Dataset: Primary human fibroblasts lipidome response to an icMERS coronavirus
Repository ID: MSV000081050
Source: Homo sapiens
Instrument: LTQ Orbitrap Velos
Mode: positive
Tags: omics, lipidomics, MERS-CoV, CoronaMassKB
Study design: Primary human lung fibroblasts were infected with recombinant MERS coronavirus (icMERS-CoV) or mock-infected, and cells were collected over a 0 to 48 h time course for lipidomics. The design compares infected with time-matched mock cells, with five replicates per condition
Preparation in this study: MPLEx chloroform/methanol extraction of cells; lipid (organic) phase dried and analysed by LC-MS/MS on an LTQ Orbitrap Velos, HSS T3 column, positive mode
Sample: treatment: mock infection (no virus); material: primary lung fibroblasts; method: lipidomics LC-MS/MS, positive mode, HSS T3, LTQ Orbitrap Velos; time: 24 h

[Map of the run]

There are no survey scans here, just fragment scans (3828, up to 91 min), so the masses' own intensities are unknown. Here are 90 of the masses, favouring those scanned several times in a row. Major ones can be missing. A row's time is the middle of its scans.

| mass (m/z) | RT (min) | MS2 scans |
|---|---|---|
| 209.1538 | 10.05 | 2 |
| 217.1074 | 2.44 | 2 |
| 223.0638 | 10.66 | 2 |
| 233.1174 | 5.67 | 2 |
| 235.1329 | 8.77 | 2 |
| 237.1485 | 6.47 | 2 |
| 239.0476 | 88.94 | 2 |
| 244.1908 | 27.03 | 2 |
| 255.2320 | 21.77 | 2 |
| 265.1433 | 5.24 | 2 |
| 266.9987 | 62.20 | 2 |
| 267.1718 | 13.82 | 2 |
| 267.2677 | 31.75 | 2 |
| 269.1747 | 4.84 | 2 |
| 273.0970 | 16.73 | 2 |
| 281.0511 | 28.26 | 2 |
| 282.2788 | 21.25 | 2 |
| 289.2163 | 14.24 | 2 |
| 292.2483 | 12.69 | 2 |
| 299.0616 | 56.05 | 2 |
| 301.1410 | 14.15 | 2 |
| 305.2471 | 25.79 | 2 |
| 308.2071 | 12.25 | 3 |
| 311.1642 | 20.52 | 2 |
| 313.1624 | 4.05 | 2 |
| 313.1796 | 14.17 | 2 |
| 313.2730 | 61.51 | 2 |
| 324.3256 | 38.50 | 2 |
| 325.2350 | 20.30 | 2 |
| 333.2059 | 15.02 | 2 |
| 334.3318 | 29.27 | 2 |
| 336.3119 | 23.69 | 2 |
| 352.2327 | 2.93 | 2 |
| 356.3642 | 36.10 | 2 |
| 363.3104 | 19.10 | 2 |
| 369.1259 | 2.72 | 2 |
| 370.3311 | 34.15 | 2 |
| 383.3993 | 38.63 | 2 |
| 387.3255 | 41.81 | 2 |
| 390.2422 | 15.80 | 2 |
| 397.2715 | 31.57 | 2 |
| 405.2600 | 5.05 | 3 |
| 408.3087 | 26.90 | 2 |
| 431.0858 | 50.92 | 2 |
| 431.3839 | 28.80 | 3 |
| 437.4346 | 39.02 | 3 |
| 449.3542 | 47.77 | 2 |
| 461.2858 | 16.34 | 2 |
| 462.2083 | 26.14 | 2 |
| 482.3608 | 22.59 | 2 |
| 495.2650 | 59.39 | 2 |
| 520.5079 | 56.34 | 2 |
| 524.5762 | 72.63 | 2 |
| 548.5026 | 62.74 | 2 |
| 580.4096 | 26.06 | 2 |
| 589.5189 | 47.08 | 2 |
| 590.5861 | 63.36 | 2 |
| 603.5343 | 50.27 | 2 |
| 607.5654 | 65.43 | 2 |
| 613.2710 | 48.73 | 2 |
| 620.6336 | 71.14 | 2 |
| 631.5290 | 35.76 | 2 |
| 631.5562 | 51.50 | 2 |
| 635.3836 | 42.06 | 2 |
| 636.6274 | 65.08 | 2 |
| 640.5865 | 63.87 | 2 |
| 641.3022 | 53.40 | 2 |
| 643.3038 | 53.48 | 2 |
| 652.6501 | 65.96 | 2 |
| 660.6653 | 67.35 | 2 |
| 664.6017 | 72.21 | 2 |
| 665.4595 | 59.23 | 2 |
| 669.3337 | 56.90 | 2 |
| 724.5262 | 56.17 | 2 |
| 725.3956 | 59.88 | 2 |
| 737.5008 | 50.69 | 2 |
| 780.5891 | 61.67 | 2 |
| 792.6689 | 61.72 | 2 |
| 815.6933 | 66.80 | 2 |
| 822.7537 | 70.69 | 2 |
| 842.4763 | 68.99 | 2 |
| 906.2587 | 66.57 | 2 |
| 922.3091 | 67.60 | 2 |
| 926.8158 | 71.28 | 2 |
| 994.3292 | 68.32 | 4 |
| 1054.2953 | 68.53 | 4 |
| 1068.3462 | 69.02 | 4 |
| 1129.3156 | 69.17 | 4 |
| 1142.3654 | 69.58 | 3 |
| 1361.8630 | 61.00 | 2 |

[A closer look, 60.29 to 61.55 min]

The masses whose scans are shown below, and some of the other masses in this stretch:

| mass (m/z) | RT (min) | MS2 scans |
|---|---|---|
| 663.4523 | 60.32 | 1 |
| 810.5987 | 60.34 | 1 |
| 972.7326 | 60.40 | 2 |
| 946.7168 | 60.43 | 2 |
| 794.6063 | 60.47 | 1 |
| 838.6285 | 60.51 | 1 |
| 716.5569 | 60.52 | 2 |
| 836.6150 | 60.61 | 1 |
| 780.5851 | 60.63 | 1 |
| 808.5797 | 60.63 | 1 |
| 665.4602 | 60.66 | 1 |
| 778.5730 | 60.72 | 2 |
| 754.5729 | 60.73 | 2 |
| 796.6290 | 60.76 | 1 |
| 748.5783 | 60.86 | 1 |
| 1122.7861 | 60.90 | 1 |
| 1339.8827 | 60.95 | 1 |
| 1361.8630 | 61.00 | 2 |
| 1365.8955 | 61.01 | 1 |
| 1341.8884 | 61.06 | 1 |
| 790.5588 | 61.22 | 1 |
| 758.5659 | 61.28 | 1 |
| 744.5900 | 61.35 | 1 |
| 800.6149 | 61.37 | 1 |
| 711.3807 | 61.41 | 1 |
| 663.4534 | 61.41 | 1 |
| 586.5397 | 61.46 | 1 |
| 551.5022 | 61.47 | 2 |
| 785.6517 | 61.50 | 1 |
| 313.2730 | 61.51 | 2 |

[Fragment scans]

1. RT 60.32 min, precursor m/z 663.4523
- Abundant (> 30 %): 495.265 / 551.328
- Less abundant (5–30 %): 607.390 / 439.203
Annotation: Likely Tris(2,4-di-tert-butylphenyl)phosphate, CC(C)(C)c1ccc(OP(=O)(Oc2ccc(C(C)(C)C)cc2C(C)(C)C)Oc2ccc(C(C)(C)C)cc2C(C)(C)C)c(C(C)(C)C)c1 (C42H63O4P, [M+H]+). (p = 0.80). Likely class: Organic phosphoric acids and derivatives.
Fragment ions: 607.390 C38H56O4P+ (loss of C4H8); 551.328 C34H48O4P+ (loss of C8H16); 495.265 C30H40O4P+ (loss of C12H24); 439.203 C26H32O4P+
Possible structures for C42H63O4P [M+H]+ (probability): Tris(2,4-di-tert-butylphenyl)phosphate, CC(C)(C)c1ccc(OP(=O)(Oc2ccc(C(C)(C)C)cc2C(C)(C)C)Oc2ccc(C(C)(C)C)cc2C(C)(C)C)c(C(C)(C)C)c1 0.80; tris(3,5-ditert-butylphenyl) phosphate, CC(C)(C)c1cc(OP(=O)(Oc2cc(C(C)(C)C)cc(C(C)(C)C)c2)Oc2cc(C(C)(C)C)cc(C(C)(C)C)c2)cc(C(C)(C)C)c1 0.04; not listed 0.16

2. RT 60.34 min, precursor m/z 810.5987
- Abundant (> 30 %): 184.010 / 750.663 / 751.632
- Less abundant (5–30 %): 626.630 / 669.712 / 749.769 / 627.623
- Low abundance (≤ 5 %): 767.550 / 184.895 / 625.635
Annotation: Best ion formula, uncertain: C46H85NO8P+.

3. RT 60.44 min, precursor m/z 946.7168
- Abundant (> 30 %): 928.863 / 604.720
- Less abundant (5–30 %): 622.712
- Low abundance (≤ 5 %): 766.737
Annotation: Ion formula C52H100NO13+; adduct and structure open. A better scan would help confirm this. Much of the strong signal is not assigned to this ion.

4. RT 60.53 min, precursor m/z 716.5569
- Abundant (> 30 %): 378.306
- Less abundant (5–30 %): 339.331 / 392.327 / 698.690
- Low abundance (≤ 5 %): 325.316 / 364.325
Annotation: Ion C40H79NO7P+, likely [M+H]+ of C40H78NO7P; structure open. (p = 0.93). Likely class: Glycerophospholipids. A better scan would help confirm this.
Fragment ions: 392.327 C21H47NO3P+

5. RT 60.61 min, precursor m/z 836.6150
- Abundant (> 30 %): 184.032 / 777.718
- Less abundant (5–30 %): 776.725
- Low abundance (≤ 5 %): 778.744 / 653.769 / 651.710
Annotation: Best ion formula, uncertain: C48H87NO8P+.

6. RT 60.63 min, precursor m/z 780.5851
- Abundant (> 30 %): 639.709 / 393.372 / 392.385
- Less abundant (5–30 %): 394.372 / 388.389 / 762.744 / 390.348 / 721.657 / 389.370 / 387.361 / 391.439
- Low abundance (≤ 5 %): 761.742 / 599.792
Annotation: Best ion formula, uncertain: C45H83NO7P+. A better scan would help confirm this. Much of the strong signal is not assigned to this ion.

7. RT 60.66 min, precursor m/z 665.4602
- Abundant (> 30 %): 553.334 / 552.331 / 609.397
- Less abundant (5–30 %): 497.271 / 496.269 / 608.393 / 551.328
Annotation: Best ion formula, uncertain: C42H64O4P+. What was isolated is the M+2 isotope of that ion.

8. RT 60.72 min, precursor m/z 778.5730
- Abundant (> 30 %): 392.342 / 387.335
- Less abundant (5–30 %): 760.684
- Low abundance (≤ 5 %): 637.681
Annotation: Best ion formula, uncertain: C45H81NO7P+. (p = 0.87) Likely class: Glycerophospholipids. A better scan would help confirm this.

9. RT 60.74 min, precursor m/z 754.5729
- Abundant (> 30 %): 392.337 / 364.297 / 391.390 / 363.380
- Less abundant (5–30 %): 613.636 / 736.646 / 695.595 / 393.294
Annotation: Ion formula C43H81NO7P+; adduct and structure open. A better scan would help confirm this.

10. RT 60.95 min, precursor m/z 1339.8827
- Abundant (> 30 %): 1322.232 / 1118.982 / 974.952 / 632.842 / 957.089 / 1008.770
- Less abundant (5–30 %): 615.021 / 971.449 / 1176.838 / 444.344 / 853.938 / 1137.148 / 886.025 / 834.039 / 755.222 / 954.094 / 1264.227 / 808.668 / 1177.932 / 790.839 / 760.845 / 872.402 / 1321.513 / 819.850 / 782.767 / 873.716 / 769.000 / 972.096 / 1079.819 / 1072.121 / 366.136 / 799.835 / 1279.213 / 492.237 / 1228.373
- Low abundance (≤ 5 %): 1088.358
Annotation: Best ion formula, uncertain: C68H127N2O23+. Another ion of the same compound would help confirm this. Much of the strong signal is not assigned to this ion.

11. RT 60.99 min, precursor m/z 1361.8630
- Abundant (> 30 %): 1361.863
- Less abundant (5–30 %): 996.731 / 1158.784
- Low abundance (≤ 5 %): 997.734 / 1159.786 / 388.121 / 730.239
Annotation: Ion C68H126N2NaO23+, likely [M+Na]+ of C68H126N2O23; structure open. (p = 0.85).
Fragment ions: 1361.863 C68H126N2NaO23+ precursor; 1158.784 C60H113NNaO18+; 388.121 C14H23NNaO10+
Possible structures for C68H126N2O23 [M+Na]+ (probability): Gb4Cer d18:1/24:0, CCCCCCCCCCCCCC=CC(O)C(COC1OC(CO)C(OC2OC(CO)C(OC3OC(CO)C(O)C(OC4OC(CO)C(O)C(O)C4NC(C)=O)C3O)C(O)C2O)C(O)C1O)NC(=O)CCCCCCCCCCCCCCCCCCCCCCC 0.12; not listed 0.88

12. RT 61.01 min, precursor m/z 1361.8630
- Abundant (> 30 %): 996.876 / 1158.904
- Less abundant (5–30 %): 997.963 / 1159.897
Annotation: [M+Na]+ of C68H126N2O23; a weak lead is CCCCCCCCCCCCCC=CC(O)C(COC1OC(CO)C(OC2OC(CO)C(OC3OC(CO)C(O)C(O)C3NC(C)=O)C(OC3OC(CO)C(O)C(O)C3O)C2O)C(O)C1O)NC(=O)CCCCCCCCCCCCCCCCCCCCCCC or something close to it. A better scan would help confirm this. (p = 0.51)

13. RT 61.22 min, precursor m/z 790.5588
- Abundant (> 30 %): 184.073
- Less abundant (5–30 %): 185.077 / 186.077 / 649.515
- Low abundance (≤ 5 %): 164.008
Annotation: Tentatively the lipid PS 36:1 (C42H80NO10P, [M+H]+). This spectrum alone may not be enough to confirm it. (p = 0.59).
Fragment ions: 649.515 C36H74O7P+ (loss of C6H7NO3); 184.073 C5H15NO4P+

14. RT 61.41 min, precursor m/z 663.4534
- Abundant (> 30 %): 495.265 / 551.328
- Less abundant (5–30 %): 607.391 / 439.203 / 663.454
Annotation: Likely Tris(2,4-di-tert-butylphenyl)phosphate, CC(C)(C)c1ccc(OP(=O)(Oc2ccc(C(C)(C)C)cc2C(C)(C)C)Oc2ccc(C(C)(C)C)cc2C(C)(C)C)c(C(C)(C)C)c1 (C42H63O4P, [M+H]+). (p = 0.80). Likely class: Organic phosphoric acids and derivatives.
Fragment ions: 663.454 C42H64O4P+ precursor; 607.391 C38H56O4P+ (loss of C4H8); 551.328 C34H48O4P+ (loss of C8H16); 495.265 C30H40O4P+ (loss of C12H24); 439.203 C26H32O4P+
Possible structures for C42H63O4P [M+H]+ (probability): Tris(2,4-di-tert-butylphenyl)phosphate, CC(C)(C)c1ccc(OP(=O)(Oc2ccc(C(C)(C)C)cc2C(C)(C)C)Oc2ccc(C(C)(C)C)cc2C(C)(C)C)c(C(C)(C)C)c1 0.80; tris(3,5-ditert-butylphenyl) phosphate, CC(C)(C)c1cc(OP(=O)(Oc2cc(C(C)(C)C)cc(C(C)(C)C)c2)Oc2cc(C(C)(C)C)cc(C(C)(C)C)c2)cc(C(C)(C)C)c1 0.04; not listed 0.16

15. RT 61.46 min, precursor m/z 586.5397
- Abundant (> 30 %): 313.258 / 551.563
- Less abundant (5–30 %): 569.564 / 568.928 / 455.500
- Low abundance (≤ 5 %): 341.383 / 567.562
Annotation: Best ion formula, uncertain: C35H72NO5+. A better scan would help confirm this. Much of the strong signal is not assigned to this ion.

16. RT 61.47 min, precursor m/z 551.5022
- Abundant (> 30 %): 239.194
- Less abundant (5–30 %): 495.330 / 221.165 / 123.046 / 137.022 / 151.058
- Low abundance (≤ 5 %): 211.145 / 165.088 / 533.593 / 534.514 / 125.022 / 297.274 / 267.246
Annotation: Ion formula C35H67O4+; adduct and structure open. A better scan would help confirm this.

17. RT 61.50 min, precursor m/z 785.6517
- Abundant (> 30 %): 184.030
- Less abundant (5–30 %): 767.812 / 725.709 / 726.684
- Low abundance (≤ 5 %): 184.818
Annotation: Best ion formula, uncertain: C45H90N2O6P+. (p = 0.74)

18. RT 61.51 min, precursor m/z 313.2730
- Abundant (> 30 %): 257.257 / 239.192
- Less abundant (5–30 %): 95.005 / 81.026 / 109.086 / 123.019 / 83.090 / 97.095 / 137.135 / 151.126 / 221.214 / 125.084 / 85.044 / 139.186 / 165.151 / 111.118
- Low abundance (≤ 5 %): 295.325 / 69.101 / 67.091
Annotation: Ion formula C19H37O3+; adduct and structure open. A better scan would help confirm this. Much of the strong signal is not assigned to this ion.

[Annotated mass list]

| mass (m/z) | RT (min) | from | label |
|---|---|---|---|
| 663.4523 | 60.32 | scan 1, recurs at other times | likely Tris(2,4-di-tert-butylphenyl)phosphate, C42H63O4P [M+H]+, usually a lab contaminant (perhaps background, or a peak's tail) |
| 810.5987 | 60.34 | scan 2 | tentatively C46H85NO8P+ |
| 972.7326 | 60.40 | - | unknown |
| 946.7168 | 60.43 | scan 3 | probably C52H100NO13+ (the spectrum may be mixed) |
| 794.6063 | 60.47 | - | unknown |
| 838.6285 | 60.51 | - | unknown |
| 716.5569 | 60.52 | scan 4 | probably C40H78NO7P [M+H]+ |
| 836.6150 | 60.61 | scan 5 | tentatively C48H87NO8P+ |
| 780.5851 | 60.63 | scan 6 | tentatively C45H83NO7P+ (the spectrum may be mixed) |
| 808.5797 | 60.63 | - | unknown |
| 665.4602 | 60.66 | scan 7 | perhaps an isotope peak of C42H64O4P+ |
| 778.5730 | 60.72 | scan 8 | tentatively C45H81NO7P+ |
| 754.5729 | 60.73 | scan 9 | probably C43H81NO7P+ |
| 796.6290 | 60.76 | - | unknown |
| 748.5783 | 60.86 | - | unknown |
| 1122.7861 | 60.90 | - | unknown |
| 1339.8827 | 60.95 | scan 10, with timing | probably [M+H]+ of the molecule that gives 1361.8630 (C68H126N2O23) |
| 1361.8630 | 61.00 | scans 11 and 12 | tentatively CCCCCCCCCCCCCC=CC(O)C(COC1OC(CO)C(OC2OC(CO)C(OC3OC(CO)C(O)C(O)C3NC(C)=O)C(OC3OC(CO)C(O)C(O)C3O)C2O)C(O)C1O)NC(=O)CCCCCCCCCCCCCCCCCCCCCCC or an isomer, C68H126N2O23 [M+Na]+ |
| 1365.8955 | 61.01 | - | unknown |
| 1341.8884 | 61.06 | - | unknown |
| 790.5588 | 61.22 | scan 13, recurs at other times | tentatively PS 36:1, C42H80NO10P [M+H]+ (perhaps background, or a peak's tail) |
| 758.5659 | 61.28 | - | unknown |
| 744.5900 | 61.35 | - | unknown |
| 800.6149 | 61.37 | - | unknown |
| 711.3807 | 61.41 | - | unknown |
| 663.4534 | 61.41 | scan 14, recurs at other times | likely Tris(2,4-di-tert-butylphenyl)phosphate, C42H63O4P [M+H]+, usually a lab contaminant (perhaps background, or a peak's tail) |
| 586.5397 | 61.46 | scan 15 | tentatively C35H72NO5+ (the spectrum may be mixed) |
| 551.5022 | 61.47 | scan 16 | probably C35H67O4+ |
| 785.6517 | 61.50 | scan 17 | tentatively C45H90N2O6P+ |
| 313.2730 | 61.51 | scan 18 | probably C19H37O3+ (the spectrum may be mixed) |

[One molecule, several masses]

- At 61.00 min, 2 masses probably come from one molecule, tentatively CCCCCCCCCCCCCC=CC(O)C(COC1OC(CO)C(OC2OC(CO)C(OC3OC(CO)C(O)C(O)C3NC(C)=O)C(OC3OC(CO)C(O)C(O)C3O)C2O)C(O)C1O)NC(=O)CCCCCCCCCCCCCCCCCCCCCCC or an isomer (C68H126N2O23): 1361.8630 [M+Na]+ and 1339.8827 [M+H]+.